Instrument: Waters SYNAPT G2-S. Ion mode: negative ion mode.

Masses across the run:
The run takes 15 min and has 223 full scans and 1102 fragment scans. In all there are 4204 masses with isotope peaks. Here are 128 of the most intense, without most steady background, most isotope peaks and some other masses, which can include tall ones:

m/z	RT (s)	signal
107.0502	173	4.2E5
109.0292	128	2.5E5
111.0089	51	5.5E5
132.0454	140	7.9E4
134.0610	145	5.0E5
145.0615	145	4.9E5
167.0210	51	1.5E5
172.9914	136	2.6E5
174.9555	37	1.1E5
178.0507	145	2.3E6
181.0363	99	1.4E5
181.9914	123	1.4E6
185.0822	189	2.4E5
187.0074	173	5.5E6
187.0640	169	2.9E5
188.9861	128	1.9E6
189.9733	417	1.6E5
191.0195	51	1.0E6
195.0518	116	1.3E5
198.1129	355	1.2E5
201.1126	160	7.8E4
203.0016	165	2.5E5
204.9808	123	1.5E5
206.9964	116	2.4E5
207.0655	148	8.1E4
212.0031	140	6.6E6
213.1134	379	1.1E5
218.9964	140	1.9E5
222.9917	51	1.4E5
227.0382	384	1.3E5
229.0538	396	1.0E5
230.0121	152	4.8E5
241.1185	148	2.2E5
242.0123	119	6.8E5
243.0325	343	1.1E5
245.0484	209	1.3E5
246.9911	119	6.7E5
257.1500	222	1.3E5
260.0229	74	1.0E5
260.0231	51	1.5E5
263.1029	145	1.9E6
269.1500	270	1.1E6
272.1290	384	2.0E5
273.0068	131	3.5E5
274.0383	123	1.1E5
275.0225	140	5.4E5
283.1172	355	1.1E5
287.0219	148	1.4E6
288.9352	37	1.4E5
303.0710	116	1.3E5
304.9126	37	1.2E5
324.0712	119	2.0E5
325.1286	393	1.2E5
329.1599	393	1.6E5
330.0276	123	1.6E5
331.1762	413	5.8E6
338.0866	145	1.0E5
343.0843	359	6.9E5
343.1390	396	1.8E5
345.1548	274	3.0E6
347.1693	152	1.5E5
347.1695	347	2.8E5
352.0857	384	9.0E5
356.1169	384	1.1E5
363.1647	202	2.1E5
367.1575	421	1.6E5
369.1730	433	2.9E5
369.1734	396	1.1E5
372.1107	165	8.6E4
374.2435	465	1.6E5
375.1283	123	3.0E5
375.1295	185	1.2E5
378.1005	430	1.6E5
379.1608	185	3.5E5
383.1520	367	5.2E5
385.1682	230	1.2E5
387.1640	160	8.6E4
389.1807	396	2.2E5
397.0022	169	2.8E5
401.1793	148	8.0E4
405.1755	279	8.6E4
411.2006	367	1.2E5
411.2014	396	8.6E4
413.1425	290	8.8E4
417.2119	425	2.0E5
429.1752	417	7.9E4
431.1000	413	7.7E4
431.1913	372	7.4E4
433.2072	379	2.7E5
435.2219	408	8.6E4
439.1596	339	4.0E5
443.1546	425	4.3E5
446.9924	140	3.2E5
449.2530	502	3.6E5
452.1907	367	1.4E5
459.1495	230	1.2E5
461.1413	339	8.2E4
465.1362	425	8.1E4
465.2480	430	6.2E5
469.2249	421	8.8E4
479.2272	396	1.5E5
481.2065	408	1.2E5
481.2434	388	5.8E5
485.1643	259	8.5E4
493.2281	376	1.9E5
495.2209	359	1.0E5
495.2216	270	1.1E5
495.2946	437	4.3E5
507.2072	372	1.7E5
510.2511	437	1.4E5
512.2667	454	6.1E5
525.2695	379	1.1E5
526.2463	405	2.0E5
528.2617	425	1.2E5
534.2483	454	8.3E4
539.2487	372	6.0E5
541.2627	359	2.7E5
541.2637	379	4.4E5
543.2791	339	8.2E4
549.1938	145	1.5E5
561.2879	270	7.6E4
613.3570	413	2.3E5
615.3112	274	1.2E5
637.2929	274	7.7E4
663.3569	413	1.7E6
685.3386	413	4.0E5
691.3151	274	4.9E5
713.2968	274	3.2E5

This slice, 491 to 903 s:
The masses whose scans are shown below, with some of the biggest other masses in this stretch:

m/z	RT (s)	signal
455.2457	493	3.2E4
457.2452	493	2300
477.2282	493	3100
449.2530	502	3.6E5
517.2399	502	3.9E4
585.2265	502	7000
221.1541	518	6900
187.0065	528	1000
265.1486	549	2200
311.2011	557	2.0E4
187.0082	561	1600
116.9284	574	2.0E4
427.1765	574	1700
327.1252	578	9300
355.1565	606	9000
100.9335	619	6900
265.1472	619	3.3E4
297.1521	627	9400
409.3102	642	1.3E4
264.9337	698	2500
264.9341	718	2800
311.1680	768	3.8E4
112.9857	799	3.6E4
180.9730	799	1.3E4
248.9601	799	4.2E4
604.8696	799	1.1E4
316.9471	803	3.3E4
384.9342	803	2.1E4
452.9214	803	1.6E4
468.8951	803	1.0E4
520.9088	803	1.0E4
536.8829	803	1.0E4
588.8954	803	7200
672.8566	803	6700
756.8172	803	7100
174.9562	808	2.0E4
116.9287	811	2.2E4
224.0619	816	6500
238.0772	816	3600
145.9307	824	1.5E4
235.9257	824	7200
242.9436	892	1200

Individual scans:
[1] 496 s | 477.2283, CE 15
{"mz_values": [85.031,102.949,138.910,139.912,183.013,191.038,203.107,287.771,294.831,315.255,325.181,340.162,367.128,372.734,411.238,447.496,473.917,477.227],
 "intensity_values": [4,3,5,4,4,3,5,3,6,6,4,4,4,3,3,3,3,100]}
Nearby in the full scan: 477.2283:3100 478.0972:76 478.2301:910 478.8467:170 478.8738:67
Composition C24H38NaO6S-; not identified further. This ion alone may not settle the call.

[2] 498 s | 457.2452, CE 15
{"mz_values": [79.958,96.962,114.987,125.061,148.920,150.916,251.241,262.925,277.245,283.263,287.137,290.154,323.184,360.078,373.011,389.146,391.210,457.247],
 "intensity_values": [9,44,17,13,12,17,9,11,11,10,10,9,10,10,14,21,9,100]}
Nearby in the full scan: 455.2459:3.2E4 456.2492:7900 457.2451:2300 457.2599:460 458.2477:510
Tentative composition C24H39O6S-. The selected precursor is its M+2 isotope peak.

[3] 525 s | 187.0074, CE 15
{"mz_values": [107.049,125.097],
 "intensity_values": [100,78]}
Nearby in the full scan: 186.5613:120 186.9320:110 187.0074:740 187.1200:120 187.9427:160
C7H7O4S-; most likely C7H8O4S as [M-H]-. No structure assigned. Confidence 0.96. The spectrum may be mixed.
Assigned peaks:
- m/z 107.049 C7H7O- (SO3 lost)
Ranked candidates for C7H8O4S [M-H]-:
- 0.08 p-Cresol sulfate, Cc1ccc(OS(=O)(=O)O)cc1
- 0.08 o-cresol sulfate, Cc1ccccc1OS(=O)(=O)O
- 0.04 (2,5-dihydroxyphenyl)methanesulfinic acid, O=S(O)Cc1cc(O)ccc1O
- 0.80 something else

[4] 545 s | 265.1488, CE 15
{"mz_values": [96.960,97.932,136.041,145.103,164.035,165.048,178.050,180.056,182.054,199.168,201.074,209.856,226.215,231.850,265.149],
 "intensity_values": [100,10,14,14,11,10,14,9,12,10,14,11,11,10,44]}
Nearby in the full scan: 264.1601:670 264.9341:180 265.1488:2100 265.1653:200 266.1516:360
Tentative composition C12H25O4S-. This scan alone may not settle the call. Confidence 0.77.
Assigned peaks:
- m/z 96.960 HO4S-
- m/z 145.103 C11H13-
- m/z 265.149 C12H25O4S- (precursor)
Ranked candidates for C12H26O4S [M-H]-:
- 0.21 Dodecyl sulfate, CCCCCCCCCCCCOS(=O)(=O)O
- 0.79 something else

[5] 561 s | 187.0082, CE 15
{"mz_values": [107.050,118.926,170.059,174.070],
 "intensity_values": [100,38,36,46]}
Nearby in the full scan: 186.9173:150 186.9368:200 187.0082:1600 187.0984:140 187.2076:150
Tentative composition C7H7O4S-. This scan alone may not settle the call. Some main peaks are unassigned, so the spectrum may be mixed. The spectrum may be mixed.

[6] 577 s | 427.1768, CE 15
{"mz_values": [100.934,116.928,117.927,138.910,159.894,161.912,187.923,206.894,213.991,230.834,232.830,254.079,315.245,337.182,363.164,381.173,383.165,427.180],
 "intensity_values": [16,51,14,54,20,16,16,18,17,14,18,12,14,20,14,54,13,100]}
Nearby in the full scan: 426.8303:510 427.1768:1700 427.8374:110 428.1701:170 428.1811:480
Tentative composition C24H27O7-. Some main peaks are unassigned, so the spectrum may be mixed. The spectrum may be mixed.

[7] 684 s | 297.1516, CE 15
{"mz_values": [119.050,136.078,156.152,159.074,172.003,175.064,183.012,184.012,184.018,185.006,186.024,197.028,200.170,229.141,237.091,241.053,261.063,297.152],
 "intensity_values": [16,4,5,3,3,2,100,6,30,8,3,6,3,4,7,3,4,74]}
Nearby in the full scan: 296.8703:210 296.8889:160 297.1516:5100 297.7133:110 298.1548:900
C16H25O3S-; most likely C16H26O3S as [M-H]-. No structure assigned. This scan alone may not settle the call. Confidence 0.93.
Assigned peaks:
- m/z 119.050 C8H7O-
- m/z 183.012 C8H7O3S-
- m/z 197.028 C9H9O3S-
- m/z 297.152 C16H25O3S- (precursor)
Ranked candidates for C16H26O3S [M-H]-:
- 0.29 4-decylbenzenesulfonic acid, CCCCCCCCCCc1ccc(S(=O)(=O)O)cc1
- 0.03 4-decan-3-ylbenzenesulfonic acid, CCCCCCCC(CC)c1ccc(S(=O)(=O)O)cc1
- 0.68 something else

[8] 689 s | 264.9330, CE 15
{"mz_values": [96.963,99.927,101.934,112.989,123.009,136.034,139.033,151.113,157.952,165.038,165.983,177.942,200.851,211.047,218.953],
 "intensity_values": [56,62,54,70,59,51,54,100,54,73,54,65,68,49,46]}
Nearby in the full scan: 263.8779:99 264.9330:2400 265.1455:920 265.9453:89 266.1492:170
Likely inorganic or metal-containing ion. This scan alone may not settle the call. Confidence 0.78.

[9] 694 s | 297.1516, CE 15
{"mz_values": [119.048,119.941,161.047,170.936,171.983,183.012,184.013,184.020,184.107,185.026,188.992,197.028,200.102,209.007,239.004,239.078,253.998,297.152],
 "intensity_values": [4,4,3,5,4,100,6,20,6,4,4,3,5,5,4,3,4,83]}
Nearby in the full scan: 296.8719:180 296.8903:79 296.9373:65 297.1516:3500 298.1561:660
C16H25O3S-; most likely C16H26O3S as [M-H]-. No structure assigned. This scan alone may not settle the call. Confidence 0.93.
Assigned peaks:
- m/z 183.012 C8H7O3S-
- m/z 297.152 C16H25O3S- (precursor)
Ranked candidates for C16H26O3S [M-H]-:
- 0.29 4-decylbenzenesulfonic acid, CCCCCCCCCCc1ccc(S(=O)(=O)O)cc1
- 0.03 4-decan-3-ylbenzenesulfonic acid, CCCCCCCC(CC)c1ccc(S(=O)(=O)O)cc1
- 0.68 something else

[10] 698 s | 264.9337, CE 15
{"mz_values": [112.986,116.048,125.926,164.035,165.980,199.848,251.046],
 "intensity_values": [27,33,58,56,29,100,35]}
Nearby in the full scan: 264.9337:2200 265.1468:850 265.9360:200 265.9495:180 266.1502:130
Likely inorganic or metal-containing ion. This scan alone may not settle the call. Confidence 0.78.

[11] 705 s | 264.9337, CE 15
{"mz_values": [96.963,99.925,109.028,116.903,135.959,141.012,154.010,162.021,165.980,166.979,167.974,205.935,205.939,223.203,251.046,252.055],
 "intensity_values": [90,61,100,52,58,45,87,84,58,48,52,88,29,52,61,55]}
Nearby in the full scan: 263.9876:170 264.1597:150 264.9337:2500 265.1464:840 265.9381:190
Likely inorganic or metal-containing ion. This scan alone may not settle the call. Confidence 0.78.

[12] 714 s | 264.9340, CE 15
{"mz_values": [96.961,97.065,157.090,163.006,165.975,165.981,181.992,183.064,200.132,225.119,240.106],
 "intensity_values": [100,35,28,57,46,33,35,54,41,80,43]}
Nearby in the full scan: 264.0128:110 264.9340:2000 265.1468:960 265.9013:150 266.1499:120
Likely inorganic or metal-containing ion. This scan alone may not settle the call. Confidence 0.78.

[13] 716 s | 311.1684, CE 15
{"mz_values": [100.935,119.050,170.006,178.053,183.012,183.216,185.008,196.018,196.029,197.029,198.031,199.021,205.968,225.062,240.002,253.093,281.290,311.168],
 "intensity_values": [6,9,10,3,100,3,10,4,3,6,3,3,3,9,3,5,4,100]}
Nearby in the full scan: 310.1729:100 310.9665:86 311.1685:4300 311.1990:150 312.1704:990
C17H27O3S-; most likely C17H28O3S as [M-H]-. No structure assigned. This scan alone may not settle the call. Confidence 0.93.
Assigned peaks:
- m/z 119.050 C8H7O-
- m/z 183.012 C8H7O3S-
- m/z 197.029 C9H9O3S-
- m/z 311.168 C17H27O3S- (precursor)
Ranked candidates for C17H28O3S [M-H]-:
- 0.12 4-undecan-3-ylbenzenesulfonic acid, CCCCCCCCC(CC)c1ccc(S(=O)(=O)O)cc1
- 0.10 4-undecan-6-ylbenzenesulfonic acid, CCCCCC(CCCCC)c1ccc(S(=O)(=O)O)cc1
- 0.06 C11-LAS, CCCCCCC(CCCC)c1ccc(S(=O)(=O)O)cc1
- 0.06 4-undecan-2-ylbenzenesulfonic acid, CCCCCCCCCC(C)c1ccc(S(=O)(=O)O)cc1
- 0.66 something else

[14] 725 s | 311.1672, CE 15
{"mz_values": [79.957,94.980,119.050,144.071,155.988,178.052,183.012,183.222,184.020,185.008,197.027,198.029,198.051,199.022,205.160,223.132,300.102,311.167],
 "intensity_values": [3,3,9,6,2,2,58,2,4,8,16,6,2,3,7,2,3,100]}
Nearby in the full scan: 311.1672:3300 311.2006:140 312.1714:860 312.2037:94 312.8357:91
C17H27O3S-; most likely C17H28O3S as [M-H]-. No structure assigned. Confidence 0.90. Likely class: Benzene and substituted derivatives. This scan alone may not settle the call.
Assigned peaks:
- m/z 94.980 CH3O3S-
- m/z 119.050 C8H7O-
- m/z 183.012 C8H7O3S-
- m/z 197.027 C9H9O3S-
- m/z 205.160 C14H21O-
- m/z 311.167 C17H27O3S- (precursor)
Ranked candidates for C17H28O3S [M-H]-:
- 0.15 4-undecan-3-ylbenzenesulfonic acid, CCCCCCCCC(CC)c1ccc(S(=O)(=O)O)cc1
- 0.14 4-undecylbenzenesulfonic acid, CCCCCCCCCCCc1ccc(S(=O)(=O)O)cc1
- 0.71 something else

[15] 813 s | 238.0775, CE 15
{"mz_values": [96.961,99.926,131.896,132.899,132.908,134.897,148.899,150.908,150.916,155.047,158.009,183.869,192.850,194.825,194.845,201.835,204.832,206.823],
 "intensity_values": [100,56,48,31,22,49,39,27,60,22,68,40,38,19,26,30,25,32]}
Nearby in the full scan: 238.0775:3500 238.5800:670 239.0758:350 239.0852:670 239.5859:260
Likely multiply charged ion. This ion alone may not settle the call. Confidence 0.90.

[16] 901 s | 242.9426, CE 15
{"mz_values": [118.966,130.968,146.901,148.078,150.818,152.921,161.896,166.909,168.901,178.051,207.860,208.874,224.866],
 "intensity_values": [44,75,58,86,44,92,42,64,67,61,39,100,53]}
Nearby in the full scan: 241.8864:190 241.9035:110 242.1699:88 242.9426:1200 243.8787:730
Likely inorganic or metal-containing ion. This scan alone may not settle the call. Confidence 0.78.

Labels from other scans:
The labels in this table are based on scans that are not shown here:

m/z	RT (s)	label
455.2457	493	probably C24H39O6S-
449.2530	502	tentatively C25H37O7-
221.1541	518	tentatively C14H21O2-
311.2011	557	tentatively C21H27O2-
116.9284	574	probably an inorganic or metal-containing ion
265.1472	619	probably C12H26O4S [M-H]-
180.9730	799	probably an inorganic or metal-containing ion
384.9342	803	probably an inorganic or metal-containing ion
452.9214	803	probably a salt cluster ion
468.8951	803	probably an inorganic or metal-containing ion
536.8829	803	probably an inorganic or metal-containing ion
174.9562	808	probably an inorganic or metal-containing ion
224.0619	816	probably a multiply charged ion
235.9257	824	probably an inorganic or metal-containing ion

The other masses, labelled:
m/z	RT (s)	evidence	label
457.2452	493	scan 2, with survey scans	probably an isotope peak of 455.2457
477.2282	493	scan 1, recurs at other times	probably C24H38NaO6S- (perhaps background, or a peak's tail)
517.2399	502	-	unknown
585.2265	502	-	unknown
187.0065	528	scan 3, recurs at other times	probably C7H8O4S [M-H]- (the spectrum may be mixed) (perhaps background, or a peak's tail)
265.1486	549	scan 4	tentatively C12H25O4S-
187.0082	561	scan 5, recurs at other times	tentatively C7H7O4S- (the spectrum may be mixed) (perhaps background, or a peak's tail)
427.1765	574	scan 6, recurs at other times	tentatively C24H27O7- (the spectrum may be mixed) (perhaps background, or a peak's tail)
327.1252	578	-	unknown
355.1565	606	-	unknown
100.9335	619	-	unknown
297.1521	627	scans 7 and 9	probably C16H26O3S [M-H]-
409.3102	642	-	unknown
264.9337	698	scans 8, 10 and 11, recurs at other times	probably an inorganic or metal-containing ion (perhaps background, or a peak's tail)
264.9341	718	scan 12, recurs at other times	probably an inorganic or metal-containing ion (perhaps background, or a peak's tail)
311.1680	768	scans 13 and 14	probably C17H28O3S [M-H]-
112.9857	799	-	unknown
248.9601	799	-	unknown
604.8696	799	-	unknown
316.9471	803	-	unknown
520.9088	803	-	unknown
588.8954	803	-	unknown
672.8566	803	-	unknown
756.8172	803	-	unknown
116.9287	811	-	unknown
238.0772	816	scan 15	probably a multiply charged ion
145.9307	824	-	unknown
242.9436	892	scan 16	probably an inorganic or metal-containing ion